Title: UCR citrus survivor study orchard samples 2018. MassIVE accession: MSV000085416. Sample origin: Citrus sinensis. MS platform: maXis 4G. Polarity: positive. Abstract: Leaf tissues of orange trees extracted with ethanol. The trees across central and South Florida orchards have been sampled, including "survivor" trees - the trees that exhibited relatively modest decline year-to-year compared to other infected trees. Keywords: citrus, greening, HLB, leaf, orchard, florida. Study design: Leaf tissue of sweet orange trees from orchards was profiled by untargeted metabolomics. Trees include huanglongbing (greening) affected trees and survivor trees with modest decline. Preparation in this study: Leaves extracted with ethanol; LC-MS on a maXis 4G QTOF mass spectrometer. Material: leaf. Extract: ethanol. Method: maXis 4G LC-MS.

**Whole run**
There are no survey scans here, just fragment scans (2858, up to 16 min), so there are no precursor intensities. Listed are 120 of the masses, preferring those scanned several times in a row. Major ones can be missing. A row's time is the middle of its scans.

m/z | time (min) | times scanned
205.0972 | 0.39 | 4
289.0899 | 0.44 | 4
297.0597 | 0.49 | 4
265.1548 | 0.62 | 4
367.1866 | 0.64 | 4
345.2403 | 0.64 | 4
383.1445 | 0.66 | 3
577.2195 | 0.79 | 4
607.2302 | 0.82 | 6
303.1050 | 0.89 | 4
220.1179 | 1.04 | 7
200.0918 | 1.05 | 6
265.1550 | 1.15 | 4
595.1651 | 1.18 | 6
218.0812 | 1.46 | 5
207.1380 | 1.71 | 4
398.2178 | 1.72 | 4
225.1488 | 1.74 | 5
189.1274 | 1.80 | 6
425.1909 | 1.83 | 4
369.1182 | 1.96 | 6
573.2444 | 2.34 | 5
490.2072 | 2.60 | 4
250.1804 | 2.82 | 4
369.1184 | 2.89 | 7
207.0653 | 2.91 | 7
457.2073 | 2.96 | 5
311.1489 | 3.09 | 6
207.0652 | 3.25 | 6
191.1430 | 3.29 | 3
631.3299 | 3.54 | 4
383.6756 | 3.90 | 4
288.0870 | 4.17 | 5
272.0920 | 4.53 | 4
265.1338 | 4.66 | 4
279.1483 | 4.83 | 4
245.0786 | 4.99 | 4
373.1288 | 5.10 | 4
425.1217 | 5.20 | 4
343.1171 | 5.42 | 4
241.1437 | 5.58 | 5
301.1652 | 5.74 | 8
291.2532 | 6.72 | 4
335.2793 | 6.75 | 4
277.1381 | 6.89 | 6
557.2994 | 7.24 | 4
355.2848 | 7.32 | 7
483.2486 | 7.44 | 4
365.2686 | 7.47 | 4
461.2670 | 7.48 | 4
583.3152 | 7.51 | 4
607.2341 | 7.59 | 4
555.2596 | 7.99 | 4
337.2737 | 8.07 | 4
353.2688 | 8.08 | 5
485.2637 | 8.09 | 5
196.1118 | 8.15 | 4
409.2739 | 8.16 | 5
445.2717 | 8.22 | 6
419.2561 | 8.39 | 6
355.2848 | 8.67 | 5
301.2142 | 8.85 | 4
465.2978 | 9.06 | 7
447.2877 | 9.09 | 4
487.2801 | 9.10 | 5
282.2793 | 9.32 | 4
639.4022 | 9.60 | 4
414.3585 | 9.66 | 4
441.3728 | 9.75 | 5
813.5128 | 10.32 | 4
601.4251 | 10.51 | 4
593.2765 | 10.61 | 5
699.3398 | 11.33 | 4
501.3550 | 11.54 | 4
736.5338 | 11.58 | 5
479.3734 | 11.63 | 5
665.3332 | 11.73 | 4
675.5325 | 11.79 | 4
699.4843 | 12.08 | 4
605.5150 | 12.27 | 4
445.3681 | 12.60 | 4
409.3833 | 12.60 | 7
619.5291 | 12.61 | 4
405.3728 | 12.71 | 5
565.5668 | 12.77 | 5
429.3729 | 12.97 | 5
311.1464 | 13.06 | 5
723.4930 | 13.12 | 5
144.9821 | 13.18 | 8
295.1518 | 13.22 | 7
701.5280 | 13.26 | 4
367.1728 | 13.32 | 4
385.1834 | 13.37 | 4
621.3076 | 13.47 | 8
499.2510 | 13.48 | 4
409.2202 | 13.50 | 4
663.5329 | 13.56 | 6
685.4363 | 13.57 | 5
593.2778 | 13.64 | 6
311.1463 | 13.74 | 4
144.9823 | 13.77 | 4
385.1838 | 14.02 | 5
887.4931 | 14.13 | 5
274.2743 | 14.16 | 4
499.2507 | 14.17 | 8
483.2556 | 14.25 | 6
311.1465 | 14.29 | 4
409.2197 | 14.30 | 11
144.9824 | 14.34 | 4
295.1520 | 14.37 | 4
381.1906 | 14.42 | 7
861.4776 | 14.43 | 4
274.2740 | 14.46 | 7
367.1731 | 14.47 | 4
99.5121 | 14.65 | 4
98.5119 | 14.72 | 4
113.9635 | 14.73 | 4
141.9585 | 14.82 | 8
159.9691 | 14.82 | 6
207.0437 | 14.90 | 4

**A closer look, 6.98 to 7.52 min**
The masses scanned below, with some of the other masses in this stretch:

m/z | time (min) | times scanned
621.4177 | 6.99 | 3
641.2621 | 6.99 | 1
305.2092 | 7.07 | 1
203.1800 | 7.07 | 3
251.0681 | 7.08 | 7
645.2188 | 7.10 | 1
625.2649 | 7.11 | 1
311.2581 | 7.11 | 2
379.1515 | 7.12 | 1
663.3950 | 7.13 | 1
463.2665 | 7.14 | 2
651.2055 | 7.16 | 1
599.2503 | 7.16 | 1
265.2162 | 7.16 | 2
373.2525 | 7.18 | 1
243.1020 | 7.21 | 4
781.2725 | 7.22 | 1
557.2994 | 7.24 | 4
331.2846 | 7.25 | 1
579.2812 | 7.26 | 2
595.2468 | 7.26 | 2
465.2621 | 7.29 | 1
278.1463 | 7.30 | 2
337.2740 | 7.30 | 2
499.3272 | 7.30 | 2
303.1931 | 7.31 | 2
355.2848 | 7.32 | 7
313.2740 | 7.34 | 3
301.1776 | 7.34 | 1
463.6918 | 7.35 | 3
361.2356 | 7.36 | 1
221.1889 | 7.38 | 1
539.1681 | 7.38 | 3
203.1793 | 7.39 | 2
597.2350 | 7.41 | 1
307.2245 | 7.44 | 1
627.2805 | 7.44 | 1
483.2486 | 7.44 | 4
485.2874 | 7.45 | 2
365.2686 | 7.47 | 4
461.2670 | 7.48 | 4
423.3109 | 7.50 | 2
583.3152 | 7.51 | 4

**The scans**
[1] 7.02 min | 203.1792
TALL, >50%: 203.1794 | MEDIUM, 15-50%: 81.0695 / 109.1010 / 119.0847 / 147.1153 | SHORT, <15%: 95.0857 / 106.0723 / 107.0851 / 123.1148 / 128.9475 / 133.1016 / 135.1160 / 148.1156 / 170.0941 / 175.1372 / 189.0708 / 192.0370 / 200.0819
Composition C15H23+; not identified further.

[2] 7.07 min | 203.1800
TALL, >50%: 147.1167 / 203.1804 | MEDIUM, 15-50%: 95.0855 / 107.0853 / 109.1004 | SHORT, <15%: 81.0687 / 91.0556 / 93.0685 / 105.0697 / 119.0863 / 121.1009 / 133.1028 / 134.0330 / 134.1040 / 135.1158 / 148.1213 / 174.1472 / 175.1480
C15H23+; most likely C15H24O as [M+H-H2O]+. No structure assigned. This scan alone may not settle the call. (p = 0.88).
Peaks:
95.0855 C7H11+
105.0697 C8H9+ loss of C7H14
107.0853 C8H11+ loss of C7H12
109.1004 C8H13+ loss of C7H10
119.0863 C9H11+ loss of C6H12
121.1009 C9H13+ loss of C6H10
135.1158 C10H15+ loss of C5H8
147.1167 C11H15+ loss of C4H8
175.1480 C13H19+ loss of C2H4
203.1804 C15H23+ precursor

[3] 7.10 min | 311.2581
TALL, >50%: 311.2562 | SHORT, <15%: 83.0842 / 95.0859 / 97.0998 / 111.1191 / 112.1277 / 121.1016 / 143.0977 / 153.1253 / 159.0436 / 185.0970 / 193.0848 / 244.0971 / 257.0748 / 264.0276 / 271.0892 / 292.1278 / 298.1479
Ion formula probably C19H35O3+.

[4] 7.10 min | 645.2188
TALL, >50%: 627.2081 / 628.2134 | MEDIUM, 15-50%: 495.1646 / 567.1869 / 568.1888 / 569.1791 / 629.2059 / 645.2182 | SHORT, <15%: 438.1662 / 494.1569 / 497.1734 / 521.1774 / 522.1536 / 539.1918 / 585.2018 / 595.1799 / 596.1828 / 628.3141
Neutral losses: H2O to 627.2081. Tentative formulas, best first: C30H37ClF3N2O8+ 0.33. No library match.

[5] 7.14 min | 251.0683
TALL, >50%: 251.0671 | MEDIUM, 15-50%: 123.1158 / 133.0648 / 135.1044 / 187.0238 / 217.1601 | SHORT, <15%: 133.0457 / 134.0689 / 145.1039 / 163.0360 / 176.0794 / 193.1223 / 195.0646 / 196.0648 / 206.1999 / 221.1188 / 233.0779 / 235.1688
No formula scored well. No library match.

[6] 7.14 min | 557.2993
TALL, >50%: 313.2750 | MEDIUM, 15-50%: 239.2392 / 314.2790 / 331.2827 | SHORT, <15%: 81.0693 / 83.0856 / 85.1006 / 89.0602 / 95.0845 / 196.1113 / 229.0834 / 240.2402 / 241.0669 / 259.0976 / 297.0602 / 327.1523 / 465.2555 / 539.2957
Ion formula probably C25H49O11S+. This scan alone may not settle the call.

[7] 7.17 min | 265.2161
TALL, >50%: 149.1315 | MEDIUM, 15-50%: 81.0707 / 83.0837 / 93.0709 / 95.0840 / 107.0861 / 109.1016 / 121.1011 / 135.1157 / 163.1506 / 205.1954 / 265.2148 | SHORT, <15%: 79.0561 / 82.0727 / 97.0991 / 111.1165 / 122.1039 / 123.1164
Ion formula probably C17H29O2+. This scan alone may not settle the call. (p = 0.88).
Ranked candidates for C17H28O2 [M+H]+:
27% 3,7,11-Trimethyl-2,6,10-dodecatrienyl acetate, CC(=O)OCC=C(C)CCC=C(C)CCC=C(C)C
73% none of these
Peaks:
81.0707 C6H9+
107.0861 C8H11+
109.1016 C8H13+
111.1165 C8H15+
121.1011 C9H13+
123.1164 C9H15+
135.1157 C10H15+
149.1315 C11H17+
205.1954 C15H25+ loss of C2H4O2
265.2148 C17H29O2+ precursor

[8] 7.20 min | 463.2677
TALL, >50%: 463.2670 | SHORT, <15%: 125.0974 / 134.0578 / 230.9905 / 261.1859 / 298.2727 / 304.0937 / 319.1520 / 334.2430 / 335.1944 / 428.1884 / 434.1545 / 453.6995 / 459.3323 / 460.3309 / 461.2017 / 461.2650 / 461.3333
Ion formula probably C24H40NaO7+. This scan alone may not settle the call.

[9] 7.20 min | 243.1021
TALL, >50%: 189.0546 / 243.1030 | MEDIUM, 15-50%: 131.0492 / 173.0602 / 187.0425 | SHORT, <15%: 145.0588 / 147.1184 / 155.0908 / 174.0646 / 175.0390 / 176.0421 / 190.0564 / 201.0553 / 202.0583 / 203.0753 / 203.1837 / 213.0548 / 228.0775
Neutral losses: C3H6 to 201.0553. Tentative formulas, best first: C15H15O3+ 0.88. If C15H15O3+: fragment formulas: 213.0548 C13H9O3+, 201.0553 C12H9O3+, 189.0546 C11H9O3+, 175.0390 C10H7O3+, 173.0602 C11H9O2+, 131.0492 C9H7O+. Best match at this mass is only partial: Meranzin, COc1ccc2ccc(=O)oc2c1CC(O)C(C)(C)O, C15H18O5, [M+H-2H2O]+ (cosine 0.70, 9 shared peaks).

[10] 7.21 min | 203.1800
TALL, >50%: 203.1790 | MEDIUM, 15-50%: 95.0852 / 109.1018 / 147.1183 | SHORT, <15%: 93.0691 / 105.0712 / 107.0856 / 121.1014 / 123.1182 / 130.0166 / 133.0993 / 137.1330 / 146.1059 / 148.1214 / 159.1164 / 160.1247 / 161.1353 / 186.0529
Composition C15H23+; not identified further. This scan alone may not settle the call.

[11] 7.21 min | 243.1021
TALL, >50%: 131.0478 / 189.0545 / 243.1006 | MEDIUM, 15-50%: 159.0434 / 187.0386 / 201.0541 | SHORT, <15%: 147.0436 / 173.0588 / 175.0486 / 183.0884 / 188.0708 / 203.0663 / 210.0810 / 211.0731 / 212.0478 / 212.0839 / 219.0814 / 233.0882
C15H15O3+; most likely C15H14O3 as [M+H]+. No structure assigned. (p = 0.76).
Ranked candidates:
14% Meranzin, COc1ccc2ccc(=O)oc2c1CC(O)C(C)(C)O as [M+H-2H2O]+
7% Micromarin F, COc1ccc2ccc(=O)oc2c1CC=C(C)CO as [M+H-H2O]+
5% Auraptenol, C=C(C)C(O)Cc1c(OC)ccc2ccc(=O)oc12 as [M+H-H2O]+
74% none of these
Peaks:
147.0436 C9H7O2+ loss of C6H8O
159.0434 C10H7O2+ loss of C5H8O
173.0588 C11H9O2+ loss of C4H6O
187.0386 C11H7O3+ loss of C4H8
189.0545 C11H9O3+ loss of C4H6
201.0541 C12H9O3+ loss of C3H6
212.0839 C14H12O2+•
243.1006 C15H15O3+ precursor

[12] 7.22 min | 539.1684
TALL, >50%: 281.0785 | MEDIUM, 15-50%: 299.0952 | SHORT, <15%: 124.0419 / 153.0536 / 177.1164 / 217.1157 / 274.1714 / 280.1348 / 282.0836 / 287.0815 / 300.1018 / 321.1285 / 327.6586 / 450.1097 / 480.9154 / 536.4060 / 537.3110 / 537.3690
Composition C30H28NaO8+; not identified further. (p = 0.97).
Peaks:
153.0536 C8H9O3+
281.0785 C15H14NaO4+

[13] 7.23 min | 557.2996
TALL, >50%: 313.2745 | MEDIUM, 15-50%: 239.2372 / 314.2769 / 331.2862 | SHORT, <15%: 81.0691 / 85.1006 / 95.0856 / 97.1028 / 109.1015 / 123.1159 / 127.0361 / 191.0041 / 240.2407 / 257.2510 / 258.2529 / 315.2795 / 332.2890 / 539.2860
C25H49O11S+; most likely C25H48O11S as [M+H]+. No structure assigned. (p = 0.98). Class: Glycerolipids.
Peaks:
81.0691 C6H9+
85.1006 C6H13+
95.0856 C7H11+
109.1015 C8H13+
239.2372 C16H31O+
313.2745 C19H37O3+

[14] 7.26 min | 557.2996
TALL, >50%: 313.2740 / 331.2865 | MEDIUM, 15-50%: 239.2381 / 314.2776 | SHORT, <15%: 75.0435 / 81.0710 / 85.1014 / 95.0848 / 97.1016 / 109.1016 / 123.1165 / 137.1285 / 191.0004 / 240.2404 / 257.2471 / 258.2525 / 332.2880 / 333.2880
Composition C25H49O11S+; not identified further. This scan alone may not settle the call.

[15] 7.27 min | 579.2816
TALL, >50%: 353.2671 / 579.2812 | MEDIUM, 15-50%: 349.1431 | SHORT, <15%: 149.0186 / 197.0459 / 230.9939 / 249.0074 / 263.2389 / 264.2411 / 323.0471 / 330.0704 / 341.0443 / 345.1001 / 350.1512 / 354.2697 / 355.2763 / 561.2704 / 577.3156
Appears at about the same time as scan 13, and together they fit one molecule, C25H48O11S, as [M+H]+ there and [M+Na]+ here. Tentatively the lipid SQMG 16:0 (C25H48O11S, [M+Na]+). This scan alone may not settle the call. (p = 0.69).
Peaks:
230.9939 C6H8NaO6S+
561.2704 C25H46NaO10S+ loss of H2O
579.2812 C25H48NaO11S+ precursor

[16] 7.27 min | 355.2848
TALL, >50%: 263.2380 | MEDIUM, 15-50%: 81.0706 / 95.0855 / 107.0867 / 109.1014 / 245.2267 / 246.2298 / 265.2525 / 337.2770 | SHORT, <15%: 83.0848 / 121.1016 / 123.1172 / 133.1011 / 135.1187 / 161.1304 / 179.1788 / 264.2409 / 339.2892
Composition C21H39O4+; not identified further.

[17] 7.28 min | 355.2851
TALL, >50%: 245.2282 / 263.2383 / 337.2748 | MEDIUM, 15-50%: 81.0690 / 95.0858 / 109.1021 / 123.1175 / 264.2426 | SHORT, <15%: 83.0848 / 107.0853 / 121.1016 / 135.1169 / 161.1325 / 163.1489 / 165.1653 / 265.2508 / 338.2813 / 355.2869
Composition C21H39O4+; not identified further. This scan alone may not settle the call.

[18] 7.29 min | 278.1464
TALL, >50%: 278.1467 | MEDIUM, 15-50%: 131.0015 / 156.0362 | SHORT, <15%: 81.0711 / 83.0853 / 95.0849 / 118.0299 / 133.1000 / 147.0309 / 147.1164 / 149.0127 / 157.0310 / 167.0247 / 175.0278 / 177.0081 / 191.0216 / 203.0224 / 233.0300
Small ions: 95.0849 C7H11+, 83.0853 C6H11+. No formula scored well. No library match.

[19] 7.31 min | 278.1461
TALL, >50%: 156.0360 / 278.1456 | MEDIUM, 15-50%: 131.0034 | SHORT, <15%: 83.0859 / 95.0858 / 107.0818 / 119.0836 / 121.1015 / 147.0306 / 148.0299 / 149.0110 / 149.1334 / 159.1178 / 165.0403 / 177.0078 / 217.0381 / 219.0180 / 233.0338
Small ions: 121.1015 C9H13+, 107.0818 C3H11N2O2+, 95.0858 C7H11+, 83.0859 C6H11+. No formula scored well. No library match.

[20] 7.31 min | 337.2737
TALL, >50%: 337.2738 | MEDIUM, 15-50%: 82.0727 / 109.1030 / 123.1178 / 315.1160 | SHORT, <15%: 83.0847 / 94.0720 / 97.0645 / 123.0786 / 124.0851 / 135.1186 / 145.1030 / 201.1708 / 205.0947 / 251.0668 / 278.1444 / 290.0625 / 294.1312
Ion formula probably C21H37O3+.

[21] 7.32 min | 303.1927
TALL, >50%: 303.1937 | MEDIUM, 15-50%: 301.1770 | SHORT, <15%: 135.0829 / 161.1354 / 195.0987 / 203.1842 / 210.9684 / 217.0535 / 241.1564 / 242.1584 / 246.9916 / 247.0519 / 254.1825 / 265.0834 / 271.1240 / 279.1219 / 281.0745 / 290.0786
Ion formula probably C17H28NaO3+.

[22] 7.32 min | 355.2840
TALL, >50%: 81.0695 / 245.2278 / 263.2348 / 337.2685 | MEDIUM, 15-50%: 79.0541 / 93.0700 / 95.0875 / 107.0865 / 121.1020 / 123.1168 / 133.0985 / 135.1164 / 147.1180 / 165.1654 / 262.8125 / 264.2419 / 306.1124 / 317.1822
Composition C21H39O4+; not identified further.

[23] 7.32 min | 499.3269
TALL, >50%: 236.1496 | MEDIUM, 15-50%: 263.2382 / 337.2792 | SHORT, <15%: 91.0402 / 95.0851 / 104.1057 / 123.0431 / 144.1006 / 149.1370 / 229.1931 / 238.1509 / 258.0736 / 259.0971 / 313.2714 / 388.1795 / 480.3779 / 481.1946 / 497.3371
Ion formula probably C27H47O8+. This scan alone may not settle the call.

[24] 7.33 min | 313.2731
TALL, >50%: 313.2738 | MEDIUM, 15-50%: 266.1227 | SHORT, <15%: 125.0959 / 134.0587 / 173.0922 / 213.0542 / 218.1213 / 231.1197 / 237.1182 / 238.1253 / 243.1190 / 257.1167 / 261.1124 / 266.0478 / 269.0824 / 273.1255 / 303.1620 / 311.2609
Ion formula probably C19H37O3+. This scan alone may not settle the call.

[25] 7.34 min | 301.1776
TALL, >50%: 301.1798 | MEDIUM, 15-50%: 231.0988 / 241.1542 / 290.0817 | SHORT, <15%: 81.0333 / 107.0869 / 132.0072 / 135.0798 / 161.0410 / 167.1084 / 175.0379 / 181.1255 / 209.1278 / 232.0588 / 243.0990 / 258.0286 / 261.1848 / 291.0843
Small ions: 81.0333 C5H5O+. No formula scored well. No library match.

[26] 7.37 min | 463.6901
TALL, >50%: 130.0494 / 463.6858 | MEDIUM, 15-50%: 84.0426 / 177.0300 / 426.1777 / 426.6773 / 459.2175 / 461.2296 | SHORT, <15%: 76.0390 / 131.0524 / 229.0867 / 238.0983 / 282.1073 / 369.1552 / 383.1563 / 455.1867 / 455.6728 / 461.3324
Small ions: 130.0494 C5H8NO3+, 76.0390 C2H6NO2+. No formula scored well. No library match.

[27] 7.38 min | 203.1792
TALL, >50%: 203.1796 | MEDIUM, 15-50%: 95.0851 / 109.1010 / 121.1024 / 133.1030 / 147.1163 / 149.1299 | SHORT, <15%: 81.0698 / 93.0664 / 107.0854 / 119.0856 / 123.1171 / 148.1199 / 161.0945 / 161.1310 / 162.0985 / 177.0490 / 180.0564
Composition C15H23+; not identified further.

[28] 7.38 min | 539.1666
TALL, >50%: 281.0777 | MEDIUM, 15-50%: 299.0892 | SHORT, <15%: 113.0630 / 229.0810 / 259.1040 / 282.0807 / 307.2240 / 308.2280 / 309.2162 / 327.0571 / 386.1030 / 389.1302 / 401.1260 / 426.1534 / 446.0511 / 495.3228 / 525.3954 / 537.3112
Composition C30H28NaO8+; not identified further. (p = 0.93).
Peaks:
281.0777 C15H14NaO4+
299.0892 C15H16NaO5+

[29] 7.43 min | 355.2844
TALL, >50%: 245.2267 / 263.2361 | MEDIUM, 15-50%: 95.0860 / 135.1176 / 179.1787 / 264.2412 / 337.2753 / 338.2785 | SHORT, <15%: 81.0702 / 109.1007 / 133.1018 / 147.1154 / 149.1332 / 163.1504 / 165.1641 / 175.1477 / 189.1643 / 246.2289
MG 18:2, C21H38O4, [M+H]+ (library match). The chain is known only by its carbons and double bonds.
Peaks:
81.0702 C6H9+
95.0860 C7H11+
109.1007 C8H13+
133.1018 C10H13+
135.1176 C10H15+
149.1332 C11H17+
165.1641 C12H21+
175.1477 C13H19+
179.1787 C13H23+
189.1643 C14H21+
245.2267 C18H29+
263.2361 C18H31O+ loss of C3H8O3

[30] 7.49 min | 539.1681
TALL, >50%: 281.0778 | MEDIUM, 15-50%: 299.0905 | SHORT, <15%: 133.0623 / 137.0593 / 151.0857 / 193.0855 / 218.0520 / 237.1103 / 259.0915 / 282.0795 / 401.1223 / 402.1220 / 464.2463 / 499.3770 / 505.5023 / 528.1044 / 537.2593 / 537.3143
Composition C30H28NaO8+; not identified further. (p = 0.95).
Peaks:
137.0593 C8H9O2+
237.1103 C11H18NaO4+
281.0778 C15H14NaO4+
299.0905 C17H15O5+
401.1223 C21H21O8+

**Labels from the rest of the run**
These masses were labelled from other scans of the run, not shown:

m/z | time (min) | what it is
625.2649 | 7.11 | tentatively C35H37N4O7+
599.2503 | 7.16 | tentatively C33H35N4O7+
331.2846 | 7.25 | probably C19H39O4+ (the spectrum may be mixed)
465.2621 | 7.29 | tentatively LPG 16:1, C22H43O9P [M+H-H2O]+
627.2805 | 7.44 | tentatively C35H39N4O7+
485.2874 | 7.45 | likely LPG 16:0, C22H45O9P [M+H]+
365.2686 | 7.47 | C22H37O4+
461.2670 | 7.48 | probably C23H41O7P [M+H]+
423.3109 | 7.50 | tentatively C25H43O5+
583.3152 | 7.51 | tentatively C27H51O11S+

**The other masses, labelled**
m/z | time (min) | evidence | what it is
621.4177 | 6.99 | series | probably a PEG-type polymer or detergent, in a series 44.026 Da apart in neutral mass
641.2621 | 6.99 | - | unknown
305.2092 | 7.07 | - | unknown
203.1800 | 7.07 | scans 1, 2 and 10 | probably C15H24O [M+H-H2O]+
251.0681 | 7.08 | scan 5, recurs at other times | unknown (perhaps background, or a peak's tail)
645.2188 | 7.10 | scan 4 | unknown
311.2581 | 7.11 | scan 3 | tentatively C19H35O3+
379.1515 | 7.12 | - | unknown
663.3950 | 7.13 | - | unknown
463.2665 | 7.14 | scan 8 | tentatively C24H40NaO7+
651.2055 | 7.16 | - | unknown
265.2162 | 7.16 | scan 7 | tentatively C17H29O2+
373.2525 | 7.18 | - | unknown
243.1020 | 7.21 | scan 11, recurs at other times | probably C15H14O3 [M+H]+ (perhaps background, or a peak's tail)
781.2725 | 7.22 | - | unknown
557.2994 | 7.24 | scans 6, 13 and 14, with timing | probably [M+H]+ of the molecule that gives 579.2812 (tentatively SQMG 16:0)
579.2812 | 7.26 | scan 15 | tentatively SQMG 16:0, C25H48O11S [M+Na]+
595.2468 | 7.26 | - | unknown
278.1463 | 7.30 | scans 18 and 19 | unknown
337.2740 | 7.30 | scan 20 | tentatively C21H37O3+
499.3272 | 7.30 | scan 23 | tentatively C27H47O8+
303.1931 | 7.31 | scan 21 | tentatively C17H28NaO3+
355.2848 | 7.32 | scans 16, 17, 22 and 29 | putatively MG 18:2, C21H38O4 [M+H]+
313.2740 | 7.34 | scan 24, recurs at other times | tentatively C19H37O3+ (perhaps background, or a peak's tail)
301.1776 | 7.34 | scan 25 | unknown
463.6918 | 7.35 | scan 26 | unknown
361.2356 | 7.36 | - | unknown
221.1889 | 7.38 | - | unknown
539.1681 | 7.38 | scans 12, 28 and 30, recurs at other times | C30H28NaO8+ (perhaps background, or a peak's tail)
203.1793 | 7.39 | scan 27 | probably C15H23+
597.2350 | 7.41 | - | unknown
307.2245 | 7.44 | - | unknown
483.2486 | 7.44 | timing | probably [M+Na]+ of the molecule that gives 461.2670 (C23H41O7P)

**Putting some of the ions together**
- At 7.26 min, 2 masses probably come from one molecule, tentatively SQMG 16:0 (C25H48O11S): 579.2812 [M+Na]+ and 557.2994 [M+H]+.
- At 7.48 min, 2 masses probably come from one molecule, C23H41O7P: 461.2670 [M+H]+ and 483.2486 [M+Na]+.